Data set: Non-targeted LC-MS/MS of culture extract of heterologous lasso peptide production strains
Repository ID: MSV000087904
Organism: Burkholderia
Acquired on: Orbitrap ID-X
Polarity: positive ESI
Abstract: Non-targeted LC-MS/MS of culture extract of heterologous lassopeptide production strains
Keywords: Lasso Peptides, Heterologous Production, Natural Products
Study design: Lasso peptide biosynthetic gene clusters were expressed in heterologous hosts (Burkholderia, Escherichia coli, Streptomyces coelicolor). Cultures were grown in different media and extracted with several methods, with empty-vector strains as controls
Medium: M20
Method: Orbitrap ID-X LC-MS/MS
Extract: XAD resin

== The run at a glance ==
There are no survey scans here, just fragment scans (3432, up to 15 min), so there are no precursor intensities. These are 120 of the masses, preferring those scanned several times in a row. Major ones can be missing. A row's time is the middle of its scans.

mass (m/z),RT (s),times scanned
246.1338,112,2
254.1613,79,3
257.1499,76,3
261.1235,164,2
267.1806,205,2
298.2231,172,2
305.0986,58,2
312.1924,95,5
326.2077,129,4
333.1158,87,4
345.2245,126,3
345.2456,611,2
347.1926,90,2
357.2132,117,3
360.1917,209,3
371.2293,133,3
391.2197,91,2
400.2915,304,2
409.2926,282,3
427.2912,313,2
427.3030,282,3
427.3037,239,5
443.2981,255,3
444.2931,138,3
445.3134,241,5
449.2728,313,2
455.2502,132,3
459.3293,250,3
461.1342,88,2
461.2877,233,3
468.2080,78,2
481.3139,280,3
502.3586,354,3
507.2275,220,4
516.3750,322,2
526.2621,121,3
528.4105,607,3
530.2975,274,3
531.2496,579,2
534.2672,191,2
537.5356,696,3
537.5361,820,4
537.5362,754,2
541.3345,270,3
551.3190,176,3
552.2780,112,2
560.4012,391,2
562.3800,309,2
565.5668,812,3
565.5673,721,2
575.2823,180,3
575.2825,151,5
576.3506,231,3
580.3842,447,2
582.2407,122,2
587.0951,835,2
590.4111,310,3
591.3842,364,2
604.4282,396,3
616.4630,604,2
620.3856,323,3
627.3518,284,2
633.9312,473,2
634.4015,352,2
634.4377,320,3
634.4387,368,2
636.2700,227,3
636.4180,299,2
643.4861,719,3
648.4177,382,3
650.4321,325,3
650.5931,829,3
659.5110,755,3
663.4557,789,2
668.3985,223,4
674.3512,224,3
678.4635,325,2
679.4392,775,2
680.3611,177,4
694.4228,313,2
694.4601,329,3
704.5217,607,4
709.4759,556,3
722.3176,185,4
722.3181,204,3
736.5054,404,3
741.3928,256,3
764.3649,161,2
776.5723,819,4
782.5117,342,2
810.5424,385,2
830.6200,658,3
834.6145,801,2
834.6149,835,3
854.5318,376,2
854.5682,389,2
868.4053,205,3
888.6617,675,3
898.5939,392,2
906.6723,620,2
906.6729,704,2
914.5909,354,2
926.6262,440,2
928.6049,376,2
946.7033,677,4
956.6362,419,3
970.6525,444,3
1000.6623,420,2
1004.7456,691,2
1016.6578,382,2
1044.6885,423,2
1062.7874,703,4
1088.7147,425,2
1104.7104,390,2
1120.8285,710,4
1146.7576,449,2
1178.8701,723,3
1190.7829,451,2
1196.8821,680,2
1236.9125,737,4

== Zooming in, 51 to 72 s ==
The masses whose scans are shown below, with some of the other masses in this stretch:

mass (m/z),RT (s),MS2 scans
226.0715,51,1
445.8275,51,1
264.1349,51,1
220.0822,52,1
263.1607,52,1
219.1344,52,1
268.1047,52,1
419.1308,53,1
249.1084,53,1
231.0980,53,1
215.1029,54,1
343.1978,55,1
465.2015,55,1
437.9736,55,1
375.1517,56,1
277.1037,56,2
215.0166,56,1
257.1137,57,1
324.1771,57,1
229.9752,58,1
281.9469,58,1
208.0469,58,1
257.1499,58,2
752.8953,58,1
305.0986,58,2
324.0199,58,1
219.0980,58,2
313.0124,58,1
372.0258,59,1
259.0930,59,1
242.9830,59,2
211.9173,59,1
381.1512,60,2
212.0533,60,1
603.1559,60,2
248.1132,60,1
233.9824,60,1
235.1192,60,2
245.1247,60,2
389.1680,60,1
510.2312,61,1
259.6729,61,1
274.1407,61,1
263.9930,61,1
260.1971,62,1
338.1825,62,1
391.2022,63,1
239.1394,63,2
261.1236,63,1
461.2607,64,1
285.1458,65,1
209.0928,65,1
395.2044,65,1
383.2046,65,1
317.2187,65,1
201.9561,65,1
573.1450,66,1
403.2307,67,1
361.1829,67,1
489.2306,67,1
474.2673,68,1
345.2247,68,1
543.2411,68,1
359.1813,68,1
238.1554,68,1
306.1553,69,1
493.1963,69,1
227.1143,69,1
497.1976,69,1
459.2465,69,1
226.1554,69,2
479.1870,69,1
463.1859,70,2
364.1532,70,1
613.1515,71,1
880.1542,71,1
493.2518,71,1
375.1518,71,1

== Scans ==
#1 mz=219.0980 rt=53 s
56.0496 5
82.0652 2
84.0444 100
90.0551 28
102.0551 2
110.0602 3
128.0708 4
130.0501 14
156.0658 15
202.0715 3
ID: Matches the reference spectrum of Gamma-Glutamylalanine. Formula C8H14N2O5, ion [M+H]+, structure C(CC(=O)NC(C)C(=O)O)C(N)C(=O)O.
Annotated peaks: m/z 56.0496 C3H6N+; m/z 82.0652 C5H8N+; m/z 84.0444 C4H6NO+; m/z 90.0551 C3H8NO2+; m/z 102.0551 C4H8NO2+; m/z 110.0602 C6H8NO+; m/z 128.0708 C6H10NO2+; m/z 130.0501 C5H8NO3+; m/z 156.0658 C7H10NO3+; m/z 202.0715 C8H12NO5+

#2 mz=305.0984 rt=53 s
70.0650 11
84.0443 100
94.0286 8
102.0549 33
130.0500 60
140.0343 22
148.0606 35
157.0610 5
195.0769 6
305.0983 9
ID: Likely formula C11H16N2O8 ([M+H]+, ion C11H17N2O8+). Class: Carboxylic acids and derivatives.
Annotated peaks: m/z 70.0650 C4H8N+; m/z 84.0443 C4H6NO+; m/z 94.0286 C5H4NO+; m/z 102.0549 C4H8NO2+; m/z 130.0500 C5H8NO3+; m/z 140.0343 C6H6NO3+; m/z 148.0606 C5H10NO4+; m/z 157.0610 C6H9N2O3+; m/z 195.0769 C9H11N2O3+; m/z 305.0983 precursor
Structure candidates for C11H16N2O8 [M+H]+, most likely first: NC(CCC(=O)O)C(=O)C(=O)NC(CCC(=O)O)C(=O)O, p=5%; O=C(O)CCC(N=CNC(CCC(=O)O)C(=O)O)C(=O)O (in silico), p=5%; none of these, p=90%

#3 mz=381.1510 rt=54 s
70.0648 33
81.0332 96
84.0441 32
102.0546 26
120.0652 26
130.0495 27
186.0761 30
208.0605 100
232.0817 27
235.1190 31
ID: Low-mass fragments fit 130.0495 C5H8NO3+, 120.0652 C4H10NO3+, 102.0546 C4H8NO2+, 84.0441 C4H6NO+, 70.0648 C4H8N+. Possible markers: 84.0441 (glutamate or glutamine fragment), 70.0648 (proline immonium). No formula scored well. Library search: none.

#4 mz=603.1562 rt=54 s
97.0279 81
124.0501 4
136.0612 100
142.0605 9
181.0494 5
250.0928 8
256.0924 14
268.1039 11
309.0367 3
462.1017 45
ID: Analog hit: a known compound | Nc1ccn(C2OC(CO)C(OP(=O)(O)OCC3OC(n4cnc5c(N)ncnc54)C(O)C3O)C2O)c(=O)n1 | [M+H]+ | delta +30.0106 | +CH2O. Formula C20H27N8O12P, [M+H]+. Treat the relationship as a lead only.
Annotated peaks: m/z 97.0279 C5H5O2+; m/z 142.0605 C5H8N3O2+

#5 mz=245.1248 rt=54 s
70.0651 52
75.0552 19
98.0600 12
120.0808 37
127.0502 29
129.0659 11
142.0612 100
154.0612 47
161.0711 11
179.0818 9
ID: Mass differences fit C3H9NO2 to 154.0612. Low-mass fragments fit 154.0612 C6H8N3O2+, 142.0612 C5H8N3O2+, 129.0659 C5H9N2O2+, 127.0502 C5H7N2O2+, 120.0808 C8H10N+, 98.0600 C5H8NO+, 75.0552 C2H7N2O+, 70.0651 C4H8N+. Possible markers: 120.0808 (phenylalanine immonium), 70.0651 (proline immonium). No formula scored well. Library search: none.

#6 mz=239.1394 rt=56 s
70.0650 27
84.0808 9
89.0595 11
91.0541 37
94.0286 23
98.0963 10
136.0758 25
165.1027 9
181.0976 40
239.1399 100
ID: Ion formula probably C12H19N2O3+.
Annotated peaks: m/z 70.0650 C4H8N+; m/z 84.0808 C5H10N+; m/z 91.0541 C7H7+; m/z 94.0286 C5H4NO+; m/z 98.0963 C6H12N+; m/z 136.0758 C8H10NO+; m/z 165.1027 C9H13N2O+; m/z 181.0976 C9H13N2O2+; m/z 239.1399 precursor

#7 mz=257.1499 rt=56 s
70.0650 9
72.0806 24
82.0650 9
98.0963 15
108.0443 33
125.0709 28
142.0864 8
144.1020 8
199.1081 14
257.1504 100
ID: Ion formula probably C12H21N2O4+.
Annotated peaks: m/z 70.0650 C4H8N+; m/z 72.0806 C4H10N+; m/z 82.0650 C5H8N+; m/z 98.0963 C6H12N+; m/z 108.0443 C6H6NO+; m/z 125.0709 C6H9N2O+; m/z 142.0864 C7H12NO2+; m/z 144.1020 C7H14NO2+; m/z 199.1081 C9H15N2O3+; m/z 257.1504 precursor

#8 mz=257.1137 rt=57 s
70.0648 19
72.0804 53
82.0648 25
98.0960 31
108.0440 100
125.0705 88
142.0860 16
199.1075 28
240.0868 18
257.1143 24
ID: Ion formula C11H17N2O5+; adduct and structure open.
Annotated peaks: m/z 70.0648 C4H8N+; m/z 72.0804 C4H10N+; m/z 82.0648 C5H8N+; m/z 98.0960 C6H12N+; m/z 108.0440 C6H6NO+; m/z 125.0705 C6H9N2O+; m/z 142.0860 C7H12NO2+; m/z 199.1075 C9H15N2O3+; m/z 240.0868 C11H14NO5+; m/z 257.1143 precursor
Structure candidates for C11H16N2O5 [M+H]+, most likely first: 1-(beta-Ribofuranosyl)-1,4-dihydronicotinamide, NC(=O)C1=CN(C2OC(CO)C(O)C2O)C=CC1, p=52%; none of these, p=48%

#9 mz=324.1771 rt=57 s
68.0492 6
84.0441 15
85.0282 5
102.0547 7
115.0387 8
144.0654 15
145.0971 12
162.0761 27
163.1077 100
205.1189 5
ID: Likely formula C12H25N3O7 ([M+H]+, ion C12H26N3O7+).
Annotated peaks: m/z 68.0492 C4H6N+; m/z 84.0441 C4H6NO+; m/z 85.0282 C4H5O2+; m/z 102.0547 C4H8NO2+; m/z 115.0387 C5H7O3+; m/z 144.0654 C6H10NO3+; m/z 145.0971 C6H13N2O2+; m/z 162.0761 C6H12NO4+; m/z 163.1077 C6H15N2O3+; m/z 205.1189 C8H17N2O4+
Structure candidates for C12H25N3O7 [M+H]+, most likely first: 4-O-(6-Amino-6-deoxy-glucopyranosyl)-2-deoxy-streptamine, NCC1OC(OC2C(N)CC(N)C(O)C2O)C(O)C(O)C1O, p=27%; Paromamine, NC1CC(N)C(OC2OC(CO)C(O)C(O)C2N)C(O)C1O, p=21%; Tobramycin, fragment AB or degraded, NC1CC(N)C(OC2OC(CO)C(O)C(N)C2O)C(O)C1O, p=10%; none of these, p=42%

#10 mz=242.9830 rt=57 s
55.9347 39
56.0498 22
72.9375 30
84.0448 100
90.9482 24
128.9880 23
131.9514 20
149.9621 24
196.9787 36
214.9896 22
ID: Probably not a sample metabolite as such: iron adduct ion, FeC7H9NO5+.

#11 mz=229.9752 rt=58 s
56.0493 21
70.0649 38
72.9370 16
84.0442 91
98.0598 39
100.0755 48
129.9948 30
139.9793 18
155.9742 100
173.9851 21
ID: Probably not a sample metabolite as such: iron adduct ion, FeC6H8NO5+.

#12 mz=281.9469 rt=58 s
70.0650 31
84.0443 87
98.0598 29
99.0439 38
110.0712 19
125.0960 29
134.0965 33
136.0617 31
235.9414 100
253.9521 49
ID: Ion formula probably C7H8Cl3NNaO3+.
Annotated peaks: m/z 70.0650 C4H8N+; m/z 84.0443 C4H6NO+; m/z 98.0598 C5H8NO+; m/z 99.0439 C5H7O2+; m/z 235.9414 C6H6Cl3NNaO+; m/z 253.9521 C6H8Cl3NNaO2+

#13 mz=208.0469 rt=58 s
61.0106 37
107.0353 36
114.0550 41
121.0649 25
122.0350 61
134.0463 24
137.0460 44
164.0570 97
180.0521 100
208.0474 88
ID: Likely formula C7H5N5O3 ([M+H]+, ion C7H6N5O3+).
Annotated peaks: m/z 107.0353 C4H3N4+; m/z 122.0350 C5H4N3O+; m/z 134.0463 C5H4N5+; m/z 137.0460 C5H5N4O+; m/z 164.0570 C6H6N5O+; m/z 180.0521 C6H6N5O2+; m/z 208.0474 precursor
Structure candidates for C7H5N5O3 [M+H]+, most likely first: Pterin-6-carboxylic acid, N=c1nc(O)c2nc(C(=O)O)cnc2[nH]1, p=22%; none of these, p=78%

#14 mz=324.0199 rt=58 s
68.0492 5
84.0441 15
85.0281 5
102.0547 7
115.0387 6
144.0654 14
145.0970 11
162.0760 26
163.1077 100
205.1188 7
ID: Low-mass fragments fit 115.0387 C5H7O3+, 102.0547 C4H8NO2+, 84.0441 C4H6NO+, 68.0492 C4H6N+. No formula scored well. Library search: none.

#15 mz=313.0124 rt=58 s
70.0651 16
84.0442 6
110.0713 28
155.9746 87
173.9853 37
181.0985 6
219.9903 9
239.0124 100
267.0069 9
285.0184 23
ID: Ion C11H9N2O7S+; neutral C11H8N2O7S, RDBE 9; structure open.
Annotated peaks: m/z 173.9853 C5H4NO4S+; m/z 219.9903 C6H6NO6S+; m/z 239.0124 C9H7N2O4S+; m/z 267.0069 C10H7N2O5S+; m/z 285.0184 C10H9N2O6S+

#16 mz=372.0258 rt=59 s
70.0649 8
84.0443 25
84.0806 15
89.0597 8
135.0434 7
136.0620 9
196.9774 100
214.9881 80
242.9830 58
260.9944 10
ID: Likely inorganic or metal-containing ion.

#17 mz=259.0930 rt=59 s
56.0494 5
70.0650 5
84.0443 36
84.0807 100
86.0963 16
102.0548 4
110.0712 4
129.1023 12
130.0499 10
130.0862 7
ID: Ion formula C10H15N2O6+; adduct and structure open. Class: Carboxylic acids and derivatives.
Annotated peaks: m/z 56.0494 C3H6N+; m/z 70.0650 C4H8N+; m/z 84.0443 C4H6NO+; m/z 84.0807 C5H10N+; m/z 86.0963 C5H12N+; m/z 102.0548 C4H8NO2+; m/z 129.1023 C6H13N2O+; m/z 130.0499 C5H8NO3+; m/z 130.0862 C6H12NO2+
Structure candidates, most likely first: .gamma.-Glutamyl-L-glutamic Acid, NC(CCC(=O)NC(CCC(=O)O)C(=O)O)C(=O)O as [M+H-H2O]+, p=12%; Glu-glu, NC(CCC(=O)O)C(=O)NC(CCC(=O)O)C(=O)O as [M+H-H2O]+, p=6%; PyroGlu-Glu, O=C(O)CCC(NC(=O)C1CCC(=O)N1)C(=O)O as [M+H]+, p=5%; none of these, p=77%

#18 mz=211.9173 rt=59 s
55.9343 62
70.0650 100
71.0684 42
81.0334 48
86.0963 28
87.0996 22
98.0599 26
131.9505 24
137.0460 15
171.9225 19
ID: Probably not a sample metabolite as such: iron adduct ion, FeC3H5O5Cl+. This scan alone may not settle the call.

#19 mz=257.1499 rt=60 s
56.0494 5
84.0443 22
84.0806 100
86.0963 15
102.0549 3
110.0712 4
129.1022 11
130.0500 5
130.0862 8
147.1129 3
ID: Ion formula C12H21N2O4+; adduct and structure open. This ion alone may not settle the call.
Annotated peaks: m/z 56.0494 C3H6N+; m/z 84.0443 C4H6NO+; m/z 84.0806 C5H10N+; m/z 86.0963 C5H12N+; m/z 129.1022 C6H13N2O+; m/z 130.0500 C5H8NO3+; m/z 130.0862 C6H12NO2+

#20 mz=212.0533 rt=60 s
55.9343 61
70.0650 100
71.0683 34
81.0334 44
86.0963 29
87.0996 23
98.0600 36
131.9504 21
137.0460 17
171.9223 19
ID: Low-mass fragments fit 98.0600 C5H8NO+, 81.0334 C5H5O+, 70.0650 C4H8N+. Possible markers: 70.0650 (proline immonium). No formula scored well. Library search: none.

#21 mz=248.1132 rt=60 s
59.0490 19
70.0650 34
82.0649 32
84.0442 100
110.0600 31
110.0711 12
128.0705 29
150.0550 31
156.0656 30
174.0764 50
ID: Likely formula C10H17NO6 ([M+H]+, ion C10H18NO6+).
Annotated peaks: m/z 59.0490 C3H7O+; m/z 70.0650 C4H8N+; m/z 82.0649 C5H8N+; m/z 84.0442 C4H6NO+; m/z 110.0600 C6H8NO+; m/z 128.0705 C6H10NO2+; m/z 150.0550 C8H8NO2+; m/z 156.0656 C7H10NO3+; m/z 174.0764 C7H12NO4+
Structure candidates for C10H17NO6 [M+H]+, most likely first: COC(=O)CC(C)NC(CCC(=O)O)C(=O)O (in silico), p=11%; none of these, p=89%

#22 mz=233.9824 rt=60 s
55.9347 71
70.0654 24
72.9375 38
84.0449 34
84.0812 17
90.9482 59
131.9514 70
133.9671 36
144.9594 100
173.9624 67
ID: Likely inorganic or metal-containing ion.

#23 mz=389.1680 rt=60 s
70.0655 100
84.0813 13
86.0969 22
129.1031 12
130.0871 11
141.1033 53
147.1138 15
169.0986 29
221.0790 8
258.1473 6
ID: Low-mass fragments fit 86.0969 C5H12N+, 84.0813 C5H10N+, 70.0655 C4H8N+. Possible markers: 86.0969 (leucine or isoleucine immonium), 70.0655 (proline immonium). No formula scored well. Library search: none.

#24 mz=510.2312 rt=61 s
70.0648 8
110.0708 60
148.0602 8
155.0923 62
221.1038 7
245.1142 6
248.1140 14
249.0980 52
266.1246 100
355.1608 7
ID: Ion formula probably C21H32N7O8+.
Annotated peaks: m/z 70.0648 C4H8N+; m/z 110.0708 C5H8N3+; m/z 148.0602 C5H10NO4+; m/z 155.0923 C6H11N4O+; m/z 221.1038 C10H13N4O2+; m/z 248.1140 C11H14N5O2+; m/z 249.0980 C11H13N4O3+; m/z 355.1608 C15H23N4O6+

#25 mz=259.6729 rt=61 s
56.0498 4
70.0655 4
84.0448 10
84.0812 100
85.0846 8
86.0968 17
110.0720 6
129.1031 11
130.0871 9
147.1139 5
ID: No formula scored well. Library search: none.

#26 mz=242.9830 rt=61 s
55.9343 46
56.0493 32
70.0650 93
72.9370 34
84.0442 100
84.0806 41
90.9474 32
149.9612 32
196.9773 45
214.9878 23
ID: Probably not a sample metabolite as such: iron adduct ion, FeC7H9NO5+.

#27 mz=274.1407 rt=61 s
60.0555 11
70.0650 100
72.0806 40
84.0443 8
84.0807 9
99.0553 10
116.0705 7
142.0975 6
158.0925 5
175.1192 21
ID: Likely formula C11H19N3O5 ([M+H]+, ion C11H20N3O5+).
Annotated peaks: m/z 70.0650 C4H8N+; m/z 72.0806 C4H10N+; m/z 84.0443 C4H6NO+; m/z 84.0807 C5H10N+; m/z 99.0553 C4H7N2O+; m/z 116.0705 C5H10NO2+; m/z 142.0975 C6H12N3O+; m/z 158.0925 C6H12N3O2+

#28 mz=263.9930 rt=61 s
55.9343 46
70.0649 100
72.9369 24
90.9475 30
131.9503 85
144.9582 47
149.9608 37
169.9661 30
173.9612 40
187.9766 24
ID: Likely inorganic or metal-containing ion.

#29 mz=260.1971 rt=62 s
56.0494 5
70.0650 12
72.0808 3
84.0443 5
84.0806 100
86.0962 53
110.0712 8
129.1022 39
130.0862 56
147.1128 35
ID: Likely formula C12H25N3O3 ([M+H]+, ion C12H26N3O3+). Class: Carboxylic acids and derivatives.
Annotated peaks: m/z 56.0494 C3H6N+; m/z 70.0650 C4H8N+; m/z 84.0443 C4H6NO+; m/z 84.0806 C5H10N+; m/z 86.0962 C5H12N+; m/z 110.0712 C5H8N3+; m/z 129.1022 C6H13N2O+; m/z 130.0862 C6H12NO2+; m/z 147.1128 C6H15N2O2+
Structure candidates for C12H25N3O3 [M+H]+, most likely first: isoleucyl-lysine, CCC(C)C(N)C(=O)NC(CCCCN)C(=O)O, p=20%; leucyllysine, CC(C)CC(N)C(=O)NC(CCCCN)C(=O)O, p=12%; none of these, p=68%

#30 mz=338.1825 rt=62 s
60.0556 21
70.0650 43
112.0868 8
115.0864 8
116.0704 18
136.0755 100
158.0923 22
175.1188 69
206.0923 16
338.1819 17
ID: [M+H]+ of C15H23N5O4; probably Kyotorphin, N=C(N)NCCCC(NC(=O)C(N)Cc1ccc(O)cc1)C(=O)O or a near isomer. Class: Carboxylic acids and derivatives.
Annotated peaks: m/z 70.0650 C4H8N+; m/z 112.0868 C5H10N3+; m/z 115.0864 C5H11N2O+; m/z 116.0704 C5H10NO2+; m/z 136.0755 C8H10NO+; m/z 158.0923 C6H12N3O2+; m/z 175.1188 C6H15N4O2+; m/z 206.0923 C10H12N3O2+; m/z 338.1819 precursor

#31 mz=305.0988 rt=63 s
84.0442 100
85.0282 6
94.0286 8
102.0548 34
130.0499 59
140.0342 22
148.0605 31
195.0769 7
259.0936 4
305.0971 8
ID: Likely formula C11H16N2O8 ([M+H]+, ion C11H17N2O8+).
Annotated peaks: m/z 84.0442 C4H6NO+; m/z 85.0282 C4H5O2+; m/z 94.0286 C5H4NO+; m/z 102.0548 C4H8NO2+; m/z 130.0499 C5H8NO3+; m/z 140.0342 C6H6NO3+; m/z 148.0605 C5H10NO4+; m/z 195.0769 C9H11N2O3+; m/z 259.0936 C10H15N2O6+; m/z 305.0971 precursor
Structure candidates for C11H16N2O8 [M+H]+, most likely first: NC(CCC(=O)O)C(=O)C(=O)NC(CCC(=O)O)C(=O)O, p=5%; O=C(O)CCC(N=CNC(CCC(=O)O)C(=O)O)C(=O)O (in silico), p=5%; none of these, p=90%

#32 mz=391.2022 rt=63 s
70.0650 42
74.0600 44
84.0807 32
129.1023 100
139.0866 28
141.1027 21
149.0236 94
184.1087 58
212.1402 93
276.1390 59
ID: Ranked ion formulas (unconfirmed): C24H27N2O3+ 0.86. Top candidate: [M+H]+ of C24H26N2O3. Assuming C24H27N2O3+: fragments: 276.1390 C19H18NO+, 149.0236 C8H5O3+, 141.1027 C7H13N2O+, 139.0866 C7H11N2O+, 129.1023 C6H13N2O+, 84.0807 C5H10N+, 74.0600 C3H8NO+, 70.0650 C4H8N+. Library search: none.

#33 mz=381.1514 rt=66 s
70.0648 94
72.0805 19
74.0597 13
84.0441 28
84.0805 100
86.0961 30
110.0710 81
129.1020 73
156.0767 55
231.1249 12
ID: Ion formula probably C14H25N2O10+. This ion alone may not settle the call.
Annotated peaks: m/z 70.0648 C4H8N+; m/z 72.0805 C4H10N+; m/z 74.0597 C3H8NO+; m/z 84.0441 C4H6NO+; m/z 84.0805 C5H10N+; m/z 86.0961 C5H12N+; m/z 129.1020 C6H13N2O+

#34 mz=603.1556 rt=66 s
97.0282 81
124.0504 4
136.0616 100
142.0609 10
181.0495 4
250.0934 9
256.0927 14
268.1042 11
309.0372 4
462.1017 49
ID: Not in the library, but it fragments like a known compound (Nc1ccn(C2OC(CO)C(OP(=O)(O)OCC3OC(n4cnc5c(N)ncnc54)C(O)C3O)C2O)c(=O)n1) offset by +30.0106 = +CH2O. Likely C20H27N8O12P, observed as [M+H]+. The formula is firmer than the structure.
Annotated peaks: m/z 97.0282 C5H5O2+; m/z 136.0616 C5H6N5+; m/z 142.0609 C5H8N3O2+; m/z 181.0495 C9H9O4+; m/z 268.1042 C10H14N5O4+

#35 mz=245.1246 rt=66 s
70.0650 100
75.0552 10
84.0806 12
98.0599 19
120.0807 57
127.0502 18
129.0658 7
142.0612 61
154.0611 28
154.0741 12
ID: Ion formula probably C9H17N4O4+. This ion alone may not settle the call.
Annotated peaks: m/z 70.0650 C4H8N+; m/z 75.0552 C2H7N2O+; m/z 84.0806 C5H10N+; m/z 98.0599 C5H8NO+; m/z 120.0807 C8H10N+; m/z 127.0502 C5H7N2O2+; m/z 129.0658 C5H9N2O2+; m/z 142.0612 C5H8N3O2+; m/z 154.0611 C6H8N3O2+; m/z 154.0741 C7H10N2O2+•

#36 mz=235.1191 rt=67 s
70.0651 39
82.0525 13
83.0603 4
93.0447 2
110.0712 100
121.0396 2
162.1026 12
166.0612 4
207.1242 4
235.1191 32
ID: Putatively Cyclo(his-pro) (C11H14N4O2, [M+H]+): O=C1NC(Cc2cnc[nH]2)C(=O)N2CCCC12.
Annotated peaks: m/z 70.0651 C4H8N+; m/z 83.0603 C4H7N2+; m/z 93.0447 C5H5N2+; m/z 110.0712 C5H8N3+; m/z 121.0396 C6H5N2O+; m/z 162.1026 C9H12N3+; m/z 166.0612 C7H8N3O2+; m/z 207.1242 C10H15N4O+; m/z 235.1191 precursor

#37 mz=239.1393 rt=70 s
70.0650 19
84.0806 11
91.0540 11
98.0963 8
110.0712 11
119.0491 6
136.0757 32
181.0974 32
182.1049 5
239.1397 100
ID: Ion formula probably C12H19N2O3+.
Annotated peaks: m/z 70.0650 C4H8N+; m/z 84.0806 C5H10N+; m/z 91.0540 C7H7+; m/z 98.0963 C6H12N+; m/z 119.0491 C8H7O+; m/z 136.0757 C8H10NO+; m/z 181.0974 C9H13N2O2+; m/z 182.1049 C9H14N2O2+•; m/z 239.1397 precursor

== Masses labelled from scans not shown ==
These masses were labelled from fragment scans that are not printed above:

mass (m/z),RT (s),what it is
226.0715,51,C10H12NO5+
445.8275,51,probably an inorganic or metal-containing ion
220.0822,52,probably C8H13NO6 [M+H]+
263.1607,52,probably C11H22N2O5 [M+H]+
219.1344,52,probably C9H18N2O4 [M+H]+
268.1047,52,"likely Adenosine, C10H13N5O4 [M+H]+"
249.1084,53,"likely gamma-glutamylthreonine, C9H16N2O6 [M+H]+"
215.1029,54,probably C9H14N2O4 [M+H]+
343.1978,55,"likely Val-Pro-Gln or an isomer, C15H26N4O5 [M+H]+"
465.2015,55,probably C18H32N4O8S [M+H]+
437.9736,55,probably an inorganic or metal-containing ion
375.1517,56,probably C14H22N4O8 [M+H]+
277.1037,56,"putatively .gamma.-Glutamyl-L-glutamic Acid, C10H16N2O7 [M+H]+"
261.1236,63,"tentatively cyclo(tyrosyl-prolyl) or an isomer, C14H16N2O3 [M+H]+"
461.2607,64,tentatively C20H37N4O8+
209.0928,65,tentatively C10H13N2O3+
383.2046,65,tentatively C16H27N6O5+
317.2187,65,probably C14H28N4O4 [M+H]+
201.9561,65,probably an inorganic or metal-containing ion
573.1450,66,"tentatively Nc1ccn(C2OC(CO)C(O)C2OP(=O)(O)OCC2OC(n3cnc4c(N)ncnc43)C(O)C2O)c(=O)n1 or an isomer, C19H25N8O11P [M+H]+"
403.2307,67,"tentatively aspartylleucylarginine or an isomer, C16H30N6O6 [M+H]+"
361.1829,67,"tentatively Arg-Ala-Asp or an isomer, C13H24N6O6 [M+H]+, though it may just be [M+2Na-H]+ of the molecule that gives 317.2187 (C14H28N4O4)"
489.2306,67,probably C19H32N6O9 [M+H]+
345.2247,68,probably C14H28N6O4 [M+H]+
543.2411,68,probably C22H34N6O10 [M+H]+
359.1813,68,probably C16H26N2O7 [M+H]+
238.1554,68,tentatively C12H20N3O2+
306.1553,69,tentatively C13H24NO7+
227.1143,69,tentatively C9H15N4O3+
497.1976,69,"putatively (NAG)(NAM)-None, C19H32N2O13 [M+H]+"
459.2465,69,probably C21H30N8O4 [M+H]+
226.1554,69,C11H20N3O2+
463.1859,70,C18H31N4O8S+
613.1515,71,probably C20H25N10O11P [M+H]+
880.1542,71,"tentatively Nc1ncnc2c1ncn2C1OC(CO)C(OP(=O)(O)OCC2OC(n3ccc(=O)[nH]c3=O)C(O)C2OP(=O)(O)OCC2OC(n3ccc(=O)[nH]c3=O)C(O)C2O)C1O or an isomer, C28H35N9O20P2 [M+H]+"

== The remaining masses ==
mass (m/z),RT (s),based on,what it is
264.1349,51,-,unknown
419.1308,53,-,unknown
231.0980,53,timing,probably [M+H-H2O]+ of the molecule that gives 249.1084 (likely gamma-glutamylthreonine)
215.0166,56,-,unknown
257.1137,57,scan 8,C11H17N2O5+
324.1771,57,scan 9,probably C12H25N3O7 [M+H]+
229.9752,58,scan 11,probably an iron adduct ion
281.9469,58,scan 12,tentatively C7H8Cl3NNaO3+
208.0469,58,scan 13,probably C7H5N5O3 [M+H]+
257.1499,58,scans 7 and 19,tentatively C12H21N2O4+
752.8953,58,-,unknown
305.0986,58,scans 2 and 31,probably C11H16N2O8 [M+H]+
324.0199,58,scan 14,unknown
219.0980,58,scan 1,"putatively Gamma-Glutamylalanine, C8H14N2O5 [M+H]+"
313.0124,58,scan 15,C11H9N2O7S+
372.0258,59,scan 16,probably an inorganic or metal-containing ion
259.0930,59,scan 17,C10H15N2O6+
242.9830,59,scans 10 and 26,probably an iron adduct ion
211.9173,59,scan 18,probably an iron adduct ion
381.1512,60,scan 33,tentatively C14H25N2O10+
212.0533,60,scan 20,unknown
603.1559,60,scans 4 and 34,probably C20H27N8O12P [M+H]+
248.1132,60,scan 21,probably C10H17NO6 [M+H]+
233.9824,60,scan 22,probably an inorganic or metal-containing ion
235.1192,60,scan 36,"putatively Cyclo(his-pro), C11H14N4O2 [M+H]+"
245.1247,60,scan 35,tentatively C9H17N4O4+
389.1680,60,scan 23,unknown
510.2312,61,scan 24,tentatively C21H32N7O8+
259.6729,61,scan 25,unknown
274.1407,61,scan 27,probably C11H19N3O5 [M+H]+
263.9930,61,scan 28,probably an inorganic or metal-containing ion
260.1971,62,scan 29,probably C12H25N3O3 [M+H]+
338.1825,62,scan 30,"likely Kyotorphin or an isomer, C15H23N5O4 [M+H]+"
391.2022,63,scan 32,unknown
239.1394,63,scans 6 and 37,tentatively C12H19N2O3+
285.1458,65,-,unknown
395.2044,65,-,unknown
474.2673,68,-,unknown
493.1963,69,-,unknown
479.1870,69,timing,probably [M+H-H2O]+ of the molecule that gives 497.1976 (putatively (NAG)(NAM)-None)
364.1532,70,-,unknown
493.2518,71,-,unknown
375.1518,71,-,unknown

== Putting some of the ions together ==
- At 53 s, 2 masses probably come from one molecule, likely gamma-glutamylthreonine (C9H16N2O6): 249.1084 [M+H]+ and 231.0980 [M+H-H2O]+.
- At 69 s, 2 masses probably come from one molecule, putatively (NAG)(NAM)-None (C19H32N2O13): 497.1976 [M+H]+ and 479.1870 [M+H-H2O]+.